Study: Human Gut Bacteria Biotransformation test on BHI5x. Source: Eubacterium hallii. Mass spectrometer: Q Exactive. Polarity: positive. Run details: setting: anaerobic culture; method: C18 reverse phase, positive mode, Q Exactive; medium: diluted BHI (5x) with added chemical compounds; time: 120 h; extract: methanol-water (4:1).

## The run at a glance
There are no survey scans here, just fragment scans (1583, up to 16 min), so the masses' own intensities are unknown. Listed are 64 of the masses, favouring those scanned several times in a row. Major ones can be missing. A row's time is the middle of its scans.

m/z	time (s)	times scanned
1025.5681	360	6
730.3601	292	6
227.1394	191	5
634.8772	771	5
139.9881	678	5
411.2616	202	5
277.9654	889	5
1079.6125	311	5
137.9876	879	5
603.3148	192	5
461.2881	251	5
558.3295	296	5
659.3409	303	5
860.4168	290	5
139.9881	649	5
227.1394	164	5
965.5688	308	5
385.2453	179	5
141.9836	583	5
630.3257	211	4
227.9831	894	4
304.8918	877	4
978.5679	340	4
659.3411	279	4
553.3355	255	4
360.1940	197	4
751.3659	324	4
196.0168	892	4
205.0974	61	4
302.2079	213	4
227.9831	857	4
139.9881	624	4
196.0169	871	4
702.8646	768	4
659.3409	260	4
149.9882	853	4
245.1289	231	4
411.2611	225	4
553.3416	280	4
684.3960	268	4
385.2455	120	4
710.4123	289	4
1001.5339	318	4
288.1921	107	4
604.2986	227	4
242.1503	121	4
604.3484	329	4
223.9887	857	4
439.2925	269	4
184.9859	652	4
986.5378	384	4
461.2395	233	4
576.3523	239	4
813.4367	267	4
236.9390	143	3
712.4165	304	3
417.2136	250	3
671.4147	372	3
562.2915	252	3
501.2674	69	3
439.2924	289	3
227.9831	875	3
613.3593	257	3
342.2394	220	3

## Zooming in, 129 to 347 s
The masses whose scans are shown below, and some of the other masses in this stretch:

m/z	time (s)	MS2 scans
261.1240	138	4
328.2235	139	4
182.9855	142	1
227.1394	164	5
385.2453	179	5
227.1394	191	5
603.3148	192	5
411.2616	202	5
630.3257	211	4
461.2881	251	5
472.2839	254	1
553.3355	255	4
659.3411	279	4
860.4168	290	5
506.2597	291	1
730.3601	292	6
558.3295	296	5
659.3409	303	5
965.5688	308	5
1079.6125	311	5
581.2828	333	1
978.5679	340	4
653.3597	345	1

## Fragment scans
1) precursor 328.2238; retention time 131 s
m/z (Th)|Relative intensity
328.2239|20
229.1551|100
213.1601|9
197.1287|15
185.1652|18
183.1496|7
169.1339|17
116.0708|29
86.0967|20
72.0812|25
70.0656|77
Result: [M+H]+ of C16H29N3O4; a weak lead is Diprotin B, CC(C)CC(NC(=O)C1CCCN1C(=O)C(N)C(C)C)C(=O)O or something close to it. (p = 0.52). Class: Carboxylic acids and derivatives.
Structure candidates for C16H29N3O4 [M+H]+, most likely first: Diprotin B, CC(C)CC(NC(=O)C1CCCN1C(=O)C(N)C(C)C)C(=O)O: 0.30; CCC(C)C(NC(=O)C1CCCN1C(=O)C(N)C(C)C)C(=O)O: 0.11; not listed: 0.59
Peak formulas, by exact mass: 328.2239: C16H30N3O4+ (precursor); 229.1551: C11H21N2O3+ (loss of C5H9NO); 213.1601: C11H21N2O2+; 197.1287: C10H17N2O2+; 185.1652: C10H21N2O+; 183.1496: C10H19N2O+; 169.1339: C9H17N2O+; 116.0708: C5H10NO2+; 86.0967: C5H12N+; 72.0812: C4H10N+; 70.0656: C4H8N+

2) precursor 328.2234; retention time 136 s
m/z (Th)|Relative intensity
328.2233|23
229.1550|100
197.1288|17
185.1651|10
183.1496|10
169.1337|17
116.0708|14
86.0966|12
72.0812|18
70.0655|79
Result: [M+H]+ of C16H29N3O4; a weak lead is Diprotin B, CC(C)CC(NC(=O)C1CCCN1C(=O)C(N)C(C)C)C(=O)O or something close to it. (p = 0.52). Class: Carboxylic acids and derivatives.
Structure candidates for C16H29N3O4 [M+H]+, most likely first: Diprotin B, CC(C)CC(NC(=O)C1CCCN1C(=O)C(N)C(C)C)C(=O)O: 0.30; CCC(C)C(NC(=O)C1CCCN1C(=O)C(N)C(C)C)C(=O)O: 0.11; not listed: 0.59
Peak formulas, by exact mass: 328.2233: C16H30N3O4+ (precursor); 229.1550: C11H21N2O3+ (loss of C5H9NO); 197.1288: C10H17N2O2+; 185.1651: C10H21N2O+; 183.1496: C10H19N2O+; 169.1337: C9H17N2O+; 116.0708: C5H10NO2+; 86.0966: C5H12N+; 72.0812: C4H10N+; 70.0655: C4H8N+

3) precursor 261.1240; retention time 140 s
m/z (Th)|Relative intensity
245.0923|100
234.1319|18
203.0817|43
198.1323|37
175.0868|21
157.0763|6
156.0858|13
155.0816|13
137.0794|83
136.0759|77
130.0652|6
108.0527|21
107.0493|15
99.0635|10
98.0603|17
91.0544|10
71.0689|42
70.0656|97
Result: [M+H]+ of C14H16N2O3; a weak lead is cyclo(tyrosyl-prolyl), O=C1NC(Cc2ccc(O)cc2)C(=O)N2CCCC12 or something close to it. (p = 0.65). Class: Carboxylic acids and derivatives.
Peak formulas, by exact mass: 245.0923: C13H13N2O3+ (loss of CH4); 203.0817: C11H11N2O2+ (loss of C3H6O); 175.0868: C10H11N2O+ (loss of C4H6O2); 157.0763: C10H9N2+; 155.0816: C7H11N2O2+; 136.0759: C8H10NO+; 130.0652: C9H8N+; 107.0493: C7H7O+; 98.0603: C5H8NO+; 91.0544: C7H7+; 70.0656: C4H8N+

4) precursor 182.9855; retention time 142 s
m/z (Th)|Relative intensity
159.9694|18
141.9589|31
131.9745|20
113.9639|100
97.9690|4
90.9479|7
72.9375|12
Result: Reads as inorganic or metal-containing ion. (p = 0.80)

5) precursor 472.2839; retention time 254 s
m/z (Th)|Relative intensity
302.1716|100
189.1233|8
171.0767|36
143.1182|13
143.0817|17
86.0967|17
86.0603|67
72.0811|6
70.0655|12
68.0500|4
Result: Small ions: 171.0767 C7H11N2O3+, 143.1182 C7H15N2O+, 143.0817 C6H11N2O2+, 86.0967 C5H12N+, 86.0603 C4H8NO+, 72.0811 C4H10N+, 70.0655 C4H8N+.

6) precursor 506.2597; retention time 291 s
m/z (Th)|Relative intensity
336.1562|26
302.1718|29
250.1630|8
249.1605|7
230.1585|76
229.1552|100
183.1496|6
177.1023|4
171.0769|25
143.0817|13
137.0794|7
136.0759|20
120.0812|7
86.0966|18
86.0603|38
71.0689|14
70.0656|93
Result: Likely formula C24H35N5O7 ([M+H]+, ion C24H36N5O7+). A better scan would help confirm this. (p = 0.79).
Peak formulas, by exact mass: 336.1562: C16H22N3O5+; 302.1718: C13H24N3O5+; 249.1605: C14H21N2O2+; 229.1552: C11H21N2O3+; 183.1496: C10H19N2O+; 177.1023: C10H13N2O+; 171.0769: C7H11N2O3+; 143.0817: C6H11N2O2+; 136.0759: C8H10NO+; 120.0812: C8H10N+; 86.0966: C5H12N+; 86.0603: C4H8NO+; 70.0656: C4H8N+

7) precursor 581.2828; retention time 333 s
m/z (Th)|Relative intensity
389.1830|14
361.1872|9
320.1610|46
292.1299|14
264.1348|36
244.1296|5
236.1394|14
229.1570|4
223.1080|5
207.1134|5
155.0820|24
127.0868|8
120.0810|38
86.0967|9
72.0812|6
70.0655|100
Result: Small ions: 155.0820 C7H11N2O2+, 127.0868 C6H11N2O+, 120.0810 C8H10N+, 86.0967 C5H12N+, 72.0812 C4H10N+, 70.0655 C4H8N+. Candidate ion formulas, none certain: C27H41N4O10+, score 0.26.

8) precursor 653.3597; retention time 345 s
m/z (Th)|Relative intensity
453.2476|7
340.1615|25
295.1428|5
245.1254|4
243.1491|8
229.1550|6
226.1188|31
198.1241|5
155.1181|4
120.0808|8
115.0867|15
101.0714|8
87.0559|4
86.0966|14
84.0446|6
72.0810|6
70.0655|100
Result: Likely formula C29H48N8O9 ([M+H]+, ion C29H49N8O9+). (p = 0.86).
Peak formulas, by exact mass: 295.1428: C14H15N8+; 243.1491: C15H19N2O+; 229.1550: C11H21N2O3+; 226.1188: C10H16N3O3+; 198.1241: C9H16N3O2+; 155.1181: C8H15N2O+; 120.0808: C8H10N+; 115.0867: C5H11N2O+; 101.0714: C4H9N2O+; 87.0559: C3H7N2O+; 86.0966: C5H12N+; 84.0446: C4H6NO+; 72.0810: C4H10N+; 70.0655: C4H8N+

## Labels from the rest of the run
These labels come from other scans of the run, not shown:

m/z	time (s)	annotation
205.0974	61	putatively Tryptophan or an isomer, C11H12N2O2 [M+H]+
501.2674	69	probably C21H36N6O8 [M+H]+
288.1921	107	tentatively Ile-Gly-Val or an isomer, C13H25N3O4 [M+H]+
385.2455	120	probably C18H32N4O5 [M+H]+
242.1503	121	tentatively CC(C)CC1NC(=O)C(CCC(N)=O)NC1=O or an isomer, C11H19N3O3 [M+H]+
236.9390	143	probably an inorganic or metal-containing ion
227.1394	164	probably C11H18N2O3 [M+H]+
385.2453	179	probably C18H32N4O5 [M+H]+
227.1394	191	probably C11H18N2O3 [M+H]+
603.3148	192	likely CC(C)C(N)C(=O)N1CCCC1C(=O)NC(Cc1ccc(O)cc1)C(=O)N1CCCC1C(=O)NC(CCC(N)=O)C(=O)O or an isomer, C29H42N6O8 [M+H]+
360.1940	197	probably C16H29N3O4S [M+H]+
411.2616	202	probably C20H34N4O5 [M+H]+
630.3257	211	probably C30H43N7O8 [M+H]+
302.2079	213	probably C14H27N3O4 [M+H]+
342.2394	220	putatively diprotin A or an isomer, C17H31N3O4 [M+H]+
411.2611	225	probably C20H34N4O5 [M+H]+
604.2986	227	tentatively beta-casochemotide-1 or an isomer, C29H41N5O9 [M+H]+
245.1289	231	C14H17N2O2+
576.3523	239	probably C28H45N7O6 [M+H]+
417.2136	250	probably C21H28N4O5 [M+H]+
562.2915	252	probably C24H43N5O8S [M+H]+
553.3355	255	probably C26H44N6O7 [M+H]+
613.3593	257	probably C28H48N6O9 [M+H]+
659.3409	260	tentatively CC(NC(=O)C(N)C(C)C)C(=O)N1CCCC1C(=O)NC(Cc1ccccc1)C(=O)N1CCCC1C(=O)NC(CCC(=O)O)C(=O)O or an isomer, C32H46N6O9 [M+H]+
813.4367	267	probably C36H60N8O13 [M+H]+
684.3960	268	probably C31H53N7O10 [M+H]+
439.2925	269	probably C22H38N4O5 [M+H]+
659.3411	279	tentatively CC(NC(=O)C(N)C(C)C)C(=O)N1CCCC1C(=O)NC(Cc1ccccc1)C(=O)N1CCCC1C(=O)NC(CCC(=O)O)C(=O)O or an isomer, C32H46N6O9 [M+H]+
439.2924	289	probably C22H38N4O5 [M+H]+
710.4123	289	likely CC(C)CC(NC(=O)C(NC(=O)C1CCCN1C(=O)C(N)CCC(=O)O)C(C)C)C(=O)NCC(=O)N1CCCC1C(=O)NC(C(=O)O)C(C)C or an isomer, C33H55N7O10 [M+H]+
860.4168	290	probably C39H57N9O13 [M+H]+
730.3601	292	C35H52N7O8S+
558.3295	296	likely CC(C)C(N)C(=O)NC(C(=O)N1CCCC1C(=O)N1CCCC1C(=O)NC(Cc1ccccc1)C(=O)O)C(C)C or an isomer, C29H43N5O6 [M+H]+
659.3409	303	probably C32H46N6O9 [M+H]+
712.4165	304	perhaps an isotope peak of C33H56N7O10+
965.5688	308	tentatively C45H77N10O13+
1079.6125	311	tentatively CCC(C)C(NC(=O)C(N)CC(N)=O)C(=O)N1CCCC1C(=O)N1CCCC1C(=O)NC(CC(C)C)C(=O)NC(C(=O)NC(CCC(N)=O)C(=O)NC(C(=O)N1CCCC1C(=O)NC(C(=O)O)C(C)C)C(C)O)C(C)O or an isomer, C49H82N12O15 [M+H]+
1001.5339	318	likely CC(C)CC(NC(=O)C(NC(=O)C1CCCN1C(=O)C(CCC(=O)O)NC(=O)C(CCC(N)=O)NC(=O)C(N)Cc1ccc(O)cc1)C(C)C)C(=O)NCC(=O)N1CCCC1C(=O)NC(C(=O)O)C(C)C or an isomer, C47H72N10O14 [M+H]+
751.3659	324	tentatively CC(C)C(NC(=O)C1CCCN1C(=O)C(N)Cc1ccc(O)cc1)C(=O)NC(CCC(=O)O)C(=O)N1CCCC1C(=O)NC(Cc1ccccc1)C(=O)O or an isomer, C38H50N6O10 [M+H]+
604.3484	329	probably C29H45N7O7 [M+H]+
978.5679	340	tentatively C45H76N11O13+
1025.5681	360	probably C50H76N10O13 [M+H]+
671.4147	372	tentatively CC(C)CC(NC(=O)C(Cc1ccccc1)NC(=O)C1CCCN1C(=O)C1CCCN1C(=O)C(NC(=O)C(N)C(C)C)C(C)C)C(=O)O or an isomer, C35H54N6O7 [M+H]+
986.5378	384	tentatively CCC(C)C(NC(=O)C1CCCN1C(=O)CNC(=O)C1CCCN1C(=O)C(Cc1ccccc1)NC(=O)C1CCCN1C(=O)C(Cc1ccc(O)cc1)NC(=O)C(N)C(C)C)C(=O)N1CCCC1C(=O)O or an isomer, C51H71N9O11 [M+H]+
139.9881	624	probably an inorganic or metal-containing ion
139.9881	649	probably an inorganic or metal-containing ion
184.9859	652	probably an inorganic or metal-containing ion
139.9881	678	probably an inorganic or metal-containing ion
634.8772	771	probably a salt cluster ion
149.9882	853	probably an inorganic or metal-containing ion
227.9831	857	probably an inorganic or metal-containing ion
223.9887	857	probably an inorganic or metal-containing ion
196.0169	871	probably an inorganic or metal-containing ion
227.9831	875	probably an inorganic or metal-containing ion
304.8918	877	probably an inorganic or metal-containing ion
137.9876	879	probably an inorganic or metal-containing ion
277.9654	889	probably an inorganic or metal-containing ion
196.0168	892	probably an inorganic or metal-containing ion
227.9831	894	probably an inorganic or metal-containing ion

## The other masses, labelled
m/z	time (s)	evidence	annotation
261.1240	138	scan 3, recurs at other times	tentatively cyclo(tyrosyl-prolyl) or an isomer, C14H16N2O3 [M+H]+ (perhaps background, or a peak's tail)
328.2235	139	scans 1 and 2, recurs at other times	tentatively Diprotin B or an isomer, C16H29N3O4 [M+H]+ (perhaps background, or a peak's tail)
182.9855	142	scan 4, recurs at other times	probably an inorganic or metal-containing ion (perhaps background, or a peak's tail)
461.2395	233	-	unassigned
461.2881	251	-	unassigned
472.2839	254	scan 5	unassigned
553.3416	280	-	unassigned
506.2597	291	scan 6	probably C24H35N5O7 [M+H]+
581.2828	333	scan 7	unassigned
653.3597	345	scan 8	probably C29H48N8O9 [M+H]+
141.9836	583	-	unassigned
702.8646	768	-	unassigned